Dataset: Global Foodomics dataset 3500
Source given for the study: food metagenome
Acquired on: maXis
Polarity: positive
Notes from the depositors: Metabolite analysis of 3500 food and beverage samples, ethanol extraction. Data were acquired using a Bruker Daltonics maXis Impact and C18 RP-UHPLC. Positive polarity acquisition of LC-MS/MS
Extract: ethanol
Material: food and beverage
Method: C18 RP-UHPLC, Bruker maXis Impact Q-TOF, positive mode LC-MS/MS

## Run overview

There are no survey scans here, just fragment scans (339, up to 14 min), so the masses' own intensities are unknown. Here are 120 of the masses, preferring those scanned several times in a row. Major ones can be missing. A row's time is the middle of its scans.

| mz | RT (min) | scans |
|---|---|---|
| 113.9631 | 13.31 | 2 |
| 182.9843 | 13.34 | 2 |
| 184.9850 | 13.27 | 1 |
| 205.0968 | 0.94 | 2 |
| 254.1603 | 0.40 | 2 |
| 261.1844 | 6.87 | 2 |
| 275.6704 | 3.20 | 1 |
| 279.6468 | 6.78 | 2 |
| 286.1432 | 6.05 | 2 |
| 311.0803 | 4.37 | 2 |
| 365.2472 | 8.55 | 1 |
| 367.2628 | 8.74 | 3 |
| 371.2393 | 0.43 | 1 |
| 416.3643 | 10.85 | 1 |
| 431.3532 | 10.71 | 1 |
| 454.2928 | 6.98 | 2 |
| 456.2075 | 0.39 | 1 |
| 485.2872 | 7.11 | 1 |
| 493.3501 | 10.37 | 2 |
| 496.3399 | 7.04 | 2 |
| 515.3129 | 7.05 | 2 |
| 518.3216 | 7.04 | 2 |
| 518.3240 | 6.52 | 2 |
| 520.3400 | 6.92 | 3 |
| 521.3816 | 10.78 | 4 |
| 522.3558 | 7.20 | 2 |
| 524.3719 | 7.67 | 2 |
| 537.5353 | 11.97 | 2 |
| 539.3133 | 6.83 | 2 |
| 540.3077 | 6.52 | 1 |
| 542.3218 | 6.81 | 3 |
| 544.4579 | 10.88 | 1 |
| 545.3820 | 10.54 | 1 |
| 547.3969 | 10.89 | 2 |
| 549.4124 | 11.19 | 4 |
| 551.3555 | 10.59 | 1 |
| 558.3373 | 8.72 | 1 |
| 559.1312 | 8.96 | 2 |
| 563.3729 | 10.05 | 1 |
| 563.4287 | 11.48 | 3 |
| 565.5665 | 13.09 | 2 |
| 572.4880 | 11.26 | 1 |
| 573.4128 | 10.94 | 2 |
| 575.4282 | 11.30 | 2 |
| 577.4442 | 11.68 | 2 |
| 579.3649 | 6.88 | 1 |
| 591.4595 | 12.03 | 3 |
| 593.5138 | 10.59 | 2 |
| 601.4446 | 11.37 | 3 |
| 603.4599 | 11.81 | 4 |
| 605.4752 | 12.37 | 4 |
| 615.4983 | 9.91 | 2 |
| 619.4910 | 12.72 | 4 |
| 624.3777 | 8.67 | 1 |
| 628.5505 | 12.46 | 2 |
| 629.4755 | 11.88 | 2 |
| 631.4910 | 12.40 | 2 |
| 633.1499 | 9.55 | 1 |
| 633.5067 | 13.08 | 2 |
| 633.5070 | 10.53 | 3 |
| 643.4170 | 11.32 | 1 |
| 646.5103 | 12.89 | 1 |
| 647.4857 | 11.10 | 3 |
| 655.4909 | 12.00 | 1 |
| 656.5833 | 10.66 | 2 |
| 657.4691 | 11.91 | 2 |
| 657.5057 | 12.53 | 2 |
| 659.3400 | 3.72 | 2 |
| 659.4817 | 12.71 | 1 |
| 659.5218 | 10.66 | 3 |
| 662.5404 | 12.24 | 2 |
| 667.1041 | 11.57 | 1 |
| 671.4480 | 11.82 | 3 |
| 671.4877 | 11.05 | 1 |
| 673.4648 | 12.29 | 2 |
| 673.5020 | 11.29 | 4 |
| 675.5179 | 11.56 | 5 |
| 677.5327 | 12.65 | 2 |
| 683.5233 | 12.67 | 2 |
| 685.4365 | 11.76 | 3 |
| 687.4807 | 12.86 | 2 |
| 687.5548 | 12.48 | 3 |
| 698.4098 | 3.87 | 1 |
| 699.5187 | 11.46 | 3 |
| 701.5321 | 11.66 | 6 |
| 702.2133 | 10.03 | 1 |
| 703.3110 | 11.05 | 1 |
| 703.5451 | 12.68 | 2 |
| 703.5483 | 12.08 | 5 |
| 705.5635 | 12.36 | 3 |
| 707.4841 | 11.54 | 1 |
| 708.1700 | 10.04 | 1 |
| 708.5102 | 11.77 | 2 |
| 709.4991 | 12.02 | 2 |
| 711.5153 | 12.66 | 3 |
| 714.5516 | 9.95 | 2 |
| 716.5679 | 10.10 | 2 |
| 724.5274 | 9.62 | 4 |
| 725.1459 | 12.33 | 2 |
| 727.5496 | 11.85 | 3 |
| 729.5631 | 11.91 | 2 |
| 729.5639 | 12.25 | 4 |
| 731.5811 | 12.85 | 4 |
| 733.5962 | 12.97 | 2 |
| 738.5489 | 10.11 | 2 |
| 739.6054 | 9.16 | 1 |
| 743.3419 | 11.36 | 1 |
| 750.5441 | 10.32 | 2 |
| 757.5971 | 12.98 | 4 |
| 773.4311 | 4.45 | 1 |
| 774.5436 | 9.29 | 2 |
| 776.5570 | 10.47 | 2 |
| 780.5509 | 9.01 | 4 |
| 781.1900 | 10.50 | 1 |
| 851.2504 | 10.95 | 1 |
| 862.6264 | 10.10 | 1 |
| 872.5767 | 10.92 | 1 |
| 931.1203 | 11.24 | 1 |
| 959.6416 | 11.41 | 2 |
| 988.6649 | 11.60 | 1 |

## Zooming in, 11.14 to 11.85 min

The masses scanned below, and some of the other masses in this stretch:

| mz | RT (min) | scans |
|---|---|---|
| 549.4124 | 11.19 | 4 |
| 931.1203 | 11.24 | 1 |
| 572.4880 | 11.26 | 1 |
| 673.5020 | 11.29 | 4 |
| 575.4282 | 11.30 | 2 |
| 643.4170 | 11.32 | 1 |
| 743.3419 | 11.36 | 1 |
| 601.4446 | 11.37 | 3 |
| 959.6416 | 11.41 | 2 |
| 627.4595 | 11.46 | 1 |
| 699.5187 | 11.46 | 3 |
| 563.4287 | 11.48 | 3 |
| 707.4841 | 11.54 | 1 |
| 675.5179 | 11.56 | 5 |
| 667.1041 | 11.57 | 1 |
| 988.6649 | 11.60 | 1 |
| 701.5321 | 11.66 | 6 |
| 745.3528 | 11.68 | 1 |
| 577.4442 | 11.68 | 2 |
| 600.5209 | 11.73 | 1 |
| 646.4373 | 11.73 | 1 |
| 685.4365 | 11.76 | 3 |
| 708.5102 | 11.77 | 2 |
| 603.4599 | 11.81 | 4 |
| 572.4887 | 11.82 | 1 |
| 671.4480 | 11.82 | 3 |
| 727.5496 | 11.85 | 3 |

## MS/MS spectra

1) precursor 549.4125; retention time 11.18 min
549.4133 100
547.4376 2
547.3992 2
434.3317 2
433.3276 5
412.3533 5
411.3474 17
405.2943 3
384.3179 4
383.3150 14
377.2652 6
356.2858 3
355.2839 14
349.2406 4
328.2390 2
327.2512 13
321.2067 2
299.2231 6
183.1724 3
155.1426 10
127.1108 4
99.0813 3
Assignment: Best ion formula, uncertain: C31H58NaO6+.
Assigned peaks: 549.4133: C31H58NaO6+ precursor; 433.3276: C25H46NaO4+; 411.3474: C25H47O4+; 383.3150: C23H43O4+; 377.2652: C21H38NaO4+; 355.2839: C21H39O4+; 327.2512: C19H35O4+; 155.1426: C10H19O+; 127.1108: C8H15O+

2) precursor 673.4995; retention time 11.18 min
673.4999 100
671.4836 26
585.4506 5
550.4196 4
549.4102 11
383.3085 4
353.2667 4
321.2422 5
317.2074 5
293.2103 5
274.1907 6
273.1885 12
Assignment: Best ion formula, uncertain: C39H70NaO7+. This scan alone may not settle the call. (p = 0.73).
Assigned peaks: 673.4999: C39H70NaO7+ precursor; 585.4506: C37H61O5+; 549.4102: C31H58NaO6+; 321.2422: C20H33O3+; 317.2074: C18H30NaO3+; 293.2103: C18H29O3+

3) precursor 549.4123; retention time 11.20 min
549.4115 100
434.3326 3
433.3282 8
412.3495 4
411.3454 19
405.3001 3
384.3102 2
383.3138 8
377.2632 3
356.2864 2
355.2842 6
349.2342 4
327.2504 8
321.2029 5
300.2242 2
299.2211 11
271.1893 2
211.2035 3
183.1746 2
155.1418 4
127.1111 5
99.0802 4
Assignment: Best ion formula, uncertain: C31H58NaO6+.
Assigned peaks: 549.4115: C31H58NaO6+ precursor; 433.3282: C25H46NaO4+; 411.3454: C25H47O4+; 383.3138: C23H43O4+; 355.2842: C21H39O4+; 349.2342: C19H34NaO4+; 327.2504: C17H36NaO4+; 321.2029: C17H30NaO4+; 299.2211: C17H31O4+; 271.1893: C15H27O4+; 183.1746: C12H23O+; 155.1418: C10H19O+; 127.1111: C8H15O+; 99.0802: C6H11O+

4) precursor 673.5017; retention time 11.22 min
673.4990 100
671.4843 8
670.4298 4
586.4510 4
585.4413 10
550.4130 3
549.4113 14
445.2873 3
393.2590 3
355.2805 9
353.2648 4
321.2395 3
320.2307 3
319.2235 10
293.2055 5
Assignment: Best ion formula, uncertain: C39H70NaO7+.
Assigned peaks: 673.4990: C39H70NaO7+ precursor; 393.2590: C21H38NaO5+; 355.2805: C19H40NaO4+; 353.2648: C19H38NaO4+; 321.2395: C18H34NaO3+; 319.2235: C18H32NaO3+

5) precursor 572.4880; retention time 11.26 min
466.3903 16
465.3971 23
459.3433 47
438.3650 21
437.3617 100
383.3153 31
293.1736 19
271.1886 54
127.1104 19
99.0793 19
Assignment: Lipid: TG 30:0 (C33H62O6, [M+NH4]+). Sum composition; the individual chains are not resolved.
Assigned peaks: 383.3153: C23H43O4+; 293.1736: C17H25O4+; 271.1886: C15H27O4+; 127.1104: C8H15O+; 99.0793: C6H11O+

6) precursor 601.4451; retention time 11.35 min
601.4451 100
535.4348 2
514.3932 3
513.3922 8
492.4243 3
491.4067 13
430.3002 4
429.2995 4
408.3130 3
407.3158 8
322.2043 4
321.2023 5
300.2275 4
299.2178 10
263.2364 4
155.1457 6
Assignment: Best ion formula, uncertain: C35H62NaO6+.
Assigned peaks: 601.4451: C35H62NaO6+ precursor; 535.4348: C33H59O5+; 513.3922: C33H53O4+; 407.3158: C25H43O4+; 321.2023: C17H30NaO4+; 299.2178: C15H32NaO4+; 263.2364: C18H31O+

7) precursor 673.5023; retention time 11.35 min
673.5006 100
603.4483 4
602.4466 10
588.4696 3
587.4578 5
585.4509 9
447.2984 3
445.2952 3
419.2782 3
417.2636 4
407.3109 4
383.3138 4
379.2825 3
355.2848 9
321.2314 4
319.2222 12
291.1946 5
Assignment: Best ion formula, uncertain: C39H70NaO7+.
Assigned peaks: 673.5006: C39H70NaO7+ precursor; 585.4509: C37H61O5+; 419.2782: C25H39O5+; 407.3109: C23H44NaO4+; 383.3138: C23H43O4+; 379.2825: C23H39O4+; 319.2222: C18H32NaO3+; 291.1946: C18H27O3+

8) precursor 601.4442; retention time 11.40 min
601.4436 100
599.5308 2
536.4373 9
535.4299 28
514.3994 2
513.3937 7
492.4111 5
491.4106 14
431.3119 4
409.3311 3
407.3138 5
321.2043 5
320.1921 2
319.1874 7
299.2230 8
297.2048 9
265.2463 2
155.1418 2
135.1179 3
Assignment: Best ion formula, uncertain: C35H62NaO6+.
Assigned peaks: 601.4436: C35H62NaO6+ precursor; 535.4299: C31H60NaO5+; 513.3937: C33H53O4+; 431.3119: C25H44NaO4+; 409.3311: C25H45O4+; 407.3138: C25H43O4+; 321.2043: C19H29O4+; 319.1874: C17H28NaO4+; 297.2048: C17H29O4+; 155.1418: C10H19O+

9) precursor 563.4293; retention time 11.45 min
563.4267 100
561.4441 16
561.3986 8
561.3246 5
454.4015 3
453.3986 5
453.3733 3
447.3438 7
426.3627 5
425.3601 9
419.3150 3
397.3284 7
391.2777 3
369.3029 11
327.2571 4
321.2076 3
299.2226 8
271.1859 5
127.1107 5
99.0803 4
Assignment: The ion is C32H60NaO6+. This scan alone may not settle the call.

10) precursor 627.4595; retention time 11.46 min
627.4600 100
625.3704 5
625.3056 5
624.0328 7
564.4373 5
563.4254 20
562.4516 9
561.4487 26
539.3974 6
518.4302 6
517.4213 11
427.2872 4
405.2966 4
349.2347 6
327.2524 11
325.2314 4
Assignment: Ion C37H64NaO6+, likely [M+Na]+ of C37H64O6; structure open. (p = 0.94).
Assigned peaks: 627.4600: C37H64NaO6+ precursor; 564.4373: C34H60O6+•; 563.4254: C32H60NaO6+; 405.2966: C23H42NaO4+; 327.2524: C19H35O4+

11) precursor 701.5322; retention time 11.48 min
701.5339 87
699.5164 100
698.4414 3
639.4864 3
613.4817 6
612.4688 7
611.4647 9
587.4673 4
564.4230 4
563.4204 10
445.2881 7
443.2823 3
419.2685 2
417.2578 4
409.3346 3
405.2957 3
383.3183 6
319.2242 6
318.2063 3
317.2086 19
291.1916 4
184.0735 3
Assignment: Best ion formula, uncertain: C41H74NaO7+. This scan alone may not settle the call.

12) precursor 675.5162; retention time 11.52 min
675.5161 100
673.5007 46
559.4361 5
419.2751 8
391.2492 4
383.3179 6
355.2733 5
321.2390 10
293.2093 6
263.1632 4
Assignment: Best ion formula, uncertain: C39H72NaO7+. This scan alone may not settle the call.

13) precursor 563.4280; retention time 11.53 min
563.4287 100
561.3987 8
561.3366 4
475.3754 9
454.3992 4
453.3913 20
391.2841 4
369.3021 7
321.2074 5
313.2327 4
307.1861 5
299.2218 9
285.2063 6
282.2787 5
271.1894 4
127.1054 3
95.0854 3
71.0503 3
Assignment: Best ion formula, uncertain: C32H60NaO6+.
Assigned peaks: 563.4287: C32H60NaO6+ precursor; 313.2327: C16H34NaO4+; 307.1861: C16H28NaO4+; 299.2218: C17H31O4+; 285.2063: C16H29O4+; 271.1894: C15H27O4+; 95.0854: C7H11+

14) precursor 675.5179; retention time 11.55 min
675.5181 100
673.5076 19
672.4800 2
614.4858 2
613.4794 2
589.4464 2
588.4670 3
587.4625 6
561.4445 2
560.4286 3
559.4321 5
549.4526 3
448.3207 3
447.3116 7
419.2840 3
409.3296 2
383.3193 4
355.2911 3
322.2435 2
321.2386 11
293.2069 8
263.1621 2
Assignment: The ion is C39H72NaO7+. This scan alone may not settle the call.

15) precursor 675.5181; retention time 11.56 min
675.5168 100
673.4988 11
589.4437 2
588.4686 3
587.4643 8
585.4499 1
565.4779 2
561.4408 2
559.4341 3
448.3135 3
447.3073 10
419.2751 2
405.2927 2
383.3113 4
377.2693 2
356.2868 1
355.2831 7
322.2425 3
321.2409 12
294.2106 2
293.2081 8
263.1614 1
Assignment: Best ion formula, uncertain: C39H72NaO7+.
Assigned peaks: 675.5168: C39H72NaO7+ precursor; 565.4779: C33H66NaO5+; 447.3073: C25H44NaO5+; 419.2751: C23H40NaO5+; 383.3113: C21H44NaO4+; 355.2831: C21H39O4+; 321.2409: C20H33O3+; 293.2081: C16H30NaO3+; 263.1614: C14H24NaO3+

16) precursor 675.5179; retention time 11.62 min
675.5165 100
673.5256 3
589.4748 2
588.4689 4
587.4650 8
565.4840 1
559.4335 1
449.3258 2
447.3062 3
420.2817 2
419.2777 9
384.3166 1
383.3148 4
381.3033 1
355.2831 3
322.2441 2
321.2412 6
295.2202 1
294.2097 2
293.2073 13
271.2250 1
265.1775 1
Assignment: Best ion formula, uncertain: C39H72NaO7+.
Assigned peaks: 675.5165: C39H72NaO7+ precursor; 559.4335: C33H60NaO5+; 449.3258: C27H45O5+; 447.3062: C25H44NaO5+; 383.3148: C23H43O4+; 355.2831: C21H39O4+; 321.2412: C20H33O3+; 293.2073: C16H30NaO3+; 271.2250: C16H31O3+; 265.1775: C14H26NaO3+

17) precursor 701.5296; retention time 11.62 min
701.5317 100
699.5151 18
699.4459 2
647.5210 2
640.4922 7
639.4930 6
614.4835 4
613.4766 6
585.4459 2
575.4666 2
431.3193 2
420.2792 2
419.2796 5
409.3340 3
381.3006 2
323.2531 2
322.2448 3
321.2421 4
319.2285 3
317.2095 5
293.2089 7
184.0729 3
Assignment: Best ion formula, uncertain: C41H74NaO7+. This scan alone may not settle the call. (p = 0.78).
Assigned peaks: 701.5317: C41H74NaO7+ precursor; 639.4930: C39H68NaO5+; 614.4835: C37H67NaO5+•; 613.4766: C37H66NaO5+; 585.4459: C35H62NaO5+; 575.4666: C36H63O5+; 419.2796: C25H39O5+; 321.2421: C20H33O3+; 317.2095: C20H29O3+; 293.2089: C16H30NaO3+

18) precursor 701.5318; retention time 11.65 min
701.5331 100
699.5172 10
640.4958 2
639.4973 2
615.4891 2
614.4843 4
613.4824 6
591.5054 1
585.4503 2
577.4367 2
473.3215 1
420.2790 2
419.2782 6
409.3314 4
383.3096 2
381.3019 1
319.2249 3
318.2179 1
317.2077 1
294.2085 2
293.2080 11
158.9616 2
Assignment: Best ion formula, uncertain: C41H74NaO7+.
Assigned peaks: 701.5331: C41H74NaO7+ precursor; 614.4843: C37H67NaO5+•; 613.4824: C39H65O5+; 473.3215: C27H46NaO5+; 419.2782: C25H39O5+; 409.3314: C25H45O4+; 319.2249: C20H31O3+; 318.2179: C20H30O3+•; 317.2077: C18H30NaO3+; 293.2080: C16H30NaO3+

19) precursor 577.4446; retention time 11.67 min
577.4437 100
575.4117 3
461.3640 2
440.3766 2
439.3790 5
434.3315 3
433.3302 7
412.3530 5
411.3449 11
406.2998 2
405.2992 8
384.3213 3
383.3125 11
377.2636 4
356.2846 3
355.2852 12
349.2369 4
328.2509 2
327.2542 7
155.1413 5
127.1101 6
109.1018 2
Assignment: The ion is C33H62NaO6+. This scan alone may not settle the call.

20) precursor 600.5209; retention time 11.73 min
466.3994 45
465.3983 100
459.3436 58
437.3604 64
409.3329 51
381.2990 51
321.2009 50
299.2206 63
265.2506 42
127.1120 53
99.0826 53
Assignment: Best ion formula, uncertain: C35H70NO6+. This scan alone may not settle the call.

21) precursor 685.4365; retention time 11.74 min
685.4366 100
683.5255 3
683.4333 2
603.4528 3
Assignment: The ion is C42H63NaO4P+. Another ion of the same compound would help confirm this.

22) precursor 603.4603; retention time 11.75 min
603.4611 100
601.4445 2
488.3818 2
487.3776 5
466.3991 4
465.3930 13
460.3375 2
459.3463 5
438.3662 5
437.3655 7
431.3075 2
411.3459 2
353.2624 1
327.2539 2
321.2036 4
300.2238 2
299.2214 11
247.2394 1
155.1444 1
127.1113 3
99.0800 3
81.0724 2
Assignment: Best ion formula, uncertain: C35H64NaO6+.
Assigned peaks: 603.4611: C35H64NaO6+ precursor; 465.3930: C29H53O4+; 411.3459: C25H47O4+; 321.2036: C17H30NaO4+; 299.2214: C17H31O4+; 127.1113: C8H15O+; 99.0800: C6H11O+

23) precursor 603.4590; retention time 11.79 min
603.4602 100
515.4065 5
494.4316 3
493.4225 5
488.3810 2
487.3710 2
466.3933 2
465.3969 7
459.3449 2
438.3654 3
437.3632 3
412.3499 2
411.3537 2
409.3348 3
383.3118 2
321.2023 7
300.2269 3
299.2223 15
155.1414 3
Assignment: The ion is C35H64NaO6+. This scan alone may not settle the call.

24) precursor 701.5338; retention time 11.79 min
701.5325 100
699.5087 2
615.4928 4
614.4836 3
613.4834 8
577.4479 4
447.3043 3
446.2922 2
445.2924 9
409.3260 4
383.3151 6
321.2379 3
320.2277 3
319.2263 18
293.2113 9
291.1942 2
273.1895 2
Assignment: Best ion formula, uncertain: C41H74NaO7+.
Assigned peaks: 701.5325: C41H74NaO7+ precursor; 615.4928: C37H68NaO5+; 614.4836: C37H67NaO5+•; 613.4834: C39H65O5+; 445.2924: C25H42NaO5+; 409.3260: C23H46NaO4+; 383.3151: C23H43O4+; 321.2379: C18H34NaO3+; 319.2263: C20H31O3+; 293.2113: C18H29O3+; 291.1942: C18H27O3+

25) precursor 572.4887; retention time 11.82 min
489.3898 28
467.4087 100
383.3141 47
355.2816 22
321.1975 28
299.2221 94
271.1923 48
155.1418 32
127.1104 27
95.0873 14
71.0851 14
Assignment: The ion is C33H66NO6+. (p = 0.99). Likely class: Glycerolipids.
Assigned peaks: 467.4087: C29H55O4+; 383.3141: C23H43O4+; 355.2816: C21H39O4+; 271.1923: C18H25NO+•; 155.1418: C10H19O+; 127.1104: C8H15O+; 71.0851: C5H11+

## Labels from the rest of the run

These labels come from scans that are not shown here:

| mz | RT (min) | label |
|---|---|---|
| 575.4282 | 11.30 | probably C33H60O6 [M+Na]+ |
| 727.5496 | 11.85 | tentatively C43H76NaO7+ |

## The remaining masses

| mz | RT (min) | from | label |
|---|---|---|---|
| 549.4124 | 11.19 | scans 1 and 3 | tentatively C31H58NaO6+ |
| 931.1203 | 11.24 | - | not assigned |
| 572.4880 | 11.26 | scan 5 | TG 30:0, C33H62O6 [M+NH4]+ |
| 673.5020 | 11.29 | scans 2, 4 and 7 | tentatively C39H70NaO7+ |
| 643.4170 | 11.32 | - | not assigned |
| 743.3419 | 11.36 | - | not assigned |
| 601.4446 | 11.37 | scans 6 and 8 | tentatively C35H62NaO6+ |
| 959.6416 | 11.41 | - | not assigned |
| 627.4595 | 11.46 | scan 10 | probably C37H64O6 [M+Na]+ |
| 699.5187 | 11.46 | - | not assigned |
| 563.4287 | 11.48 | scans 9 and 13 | probably C32H60NaO6+ |
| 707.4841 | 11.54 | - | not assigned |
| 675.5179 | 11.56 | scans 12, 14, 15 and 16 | tentatively C39H72NaO7+ |
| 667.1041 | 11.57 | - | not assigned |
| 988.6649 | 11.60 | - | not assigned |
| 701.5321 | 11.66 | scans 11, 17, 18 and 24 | tentatively C41H74NaO7+ |
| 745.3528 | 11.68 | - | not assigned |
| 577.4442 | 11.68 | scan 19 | probably C33H62NaO6+ |
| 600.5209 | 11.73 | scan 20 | tentatively C35H70NO6+ |
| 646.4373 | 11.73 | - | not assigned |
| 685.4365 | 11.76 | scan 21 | probably C42H63NaO4P+ |
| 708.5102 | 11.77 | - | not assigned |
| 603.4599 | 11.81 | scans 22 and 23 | tentatively C35H64NaO6+ |
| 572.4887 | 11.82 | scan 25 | C33H66NO6+ |
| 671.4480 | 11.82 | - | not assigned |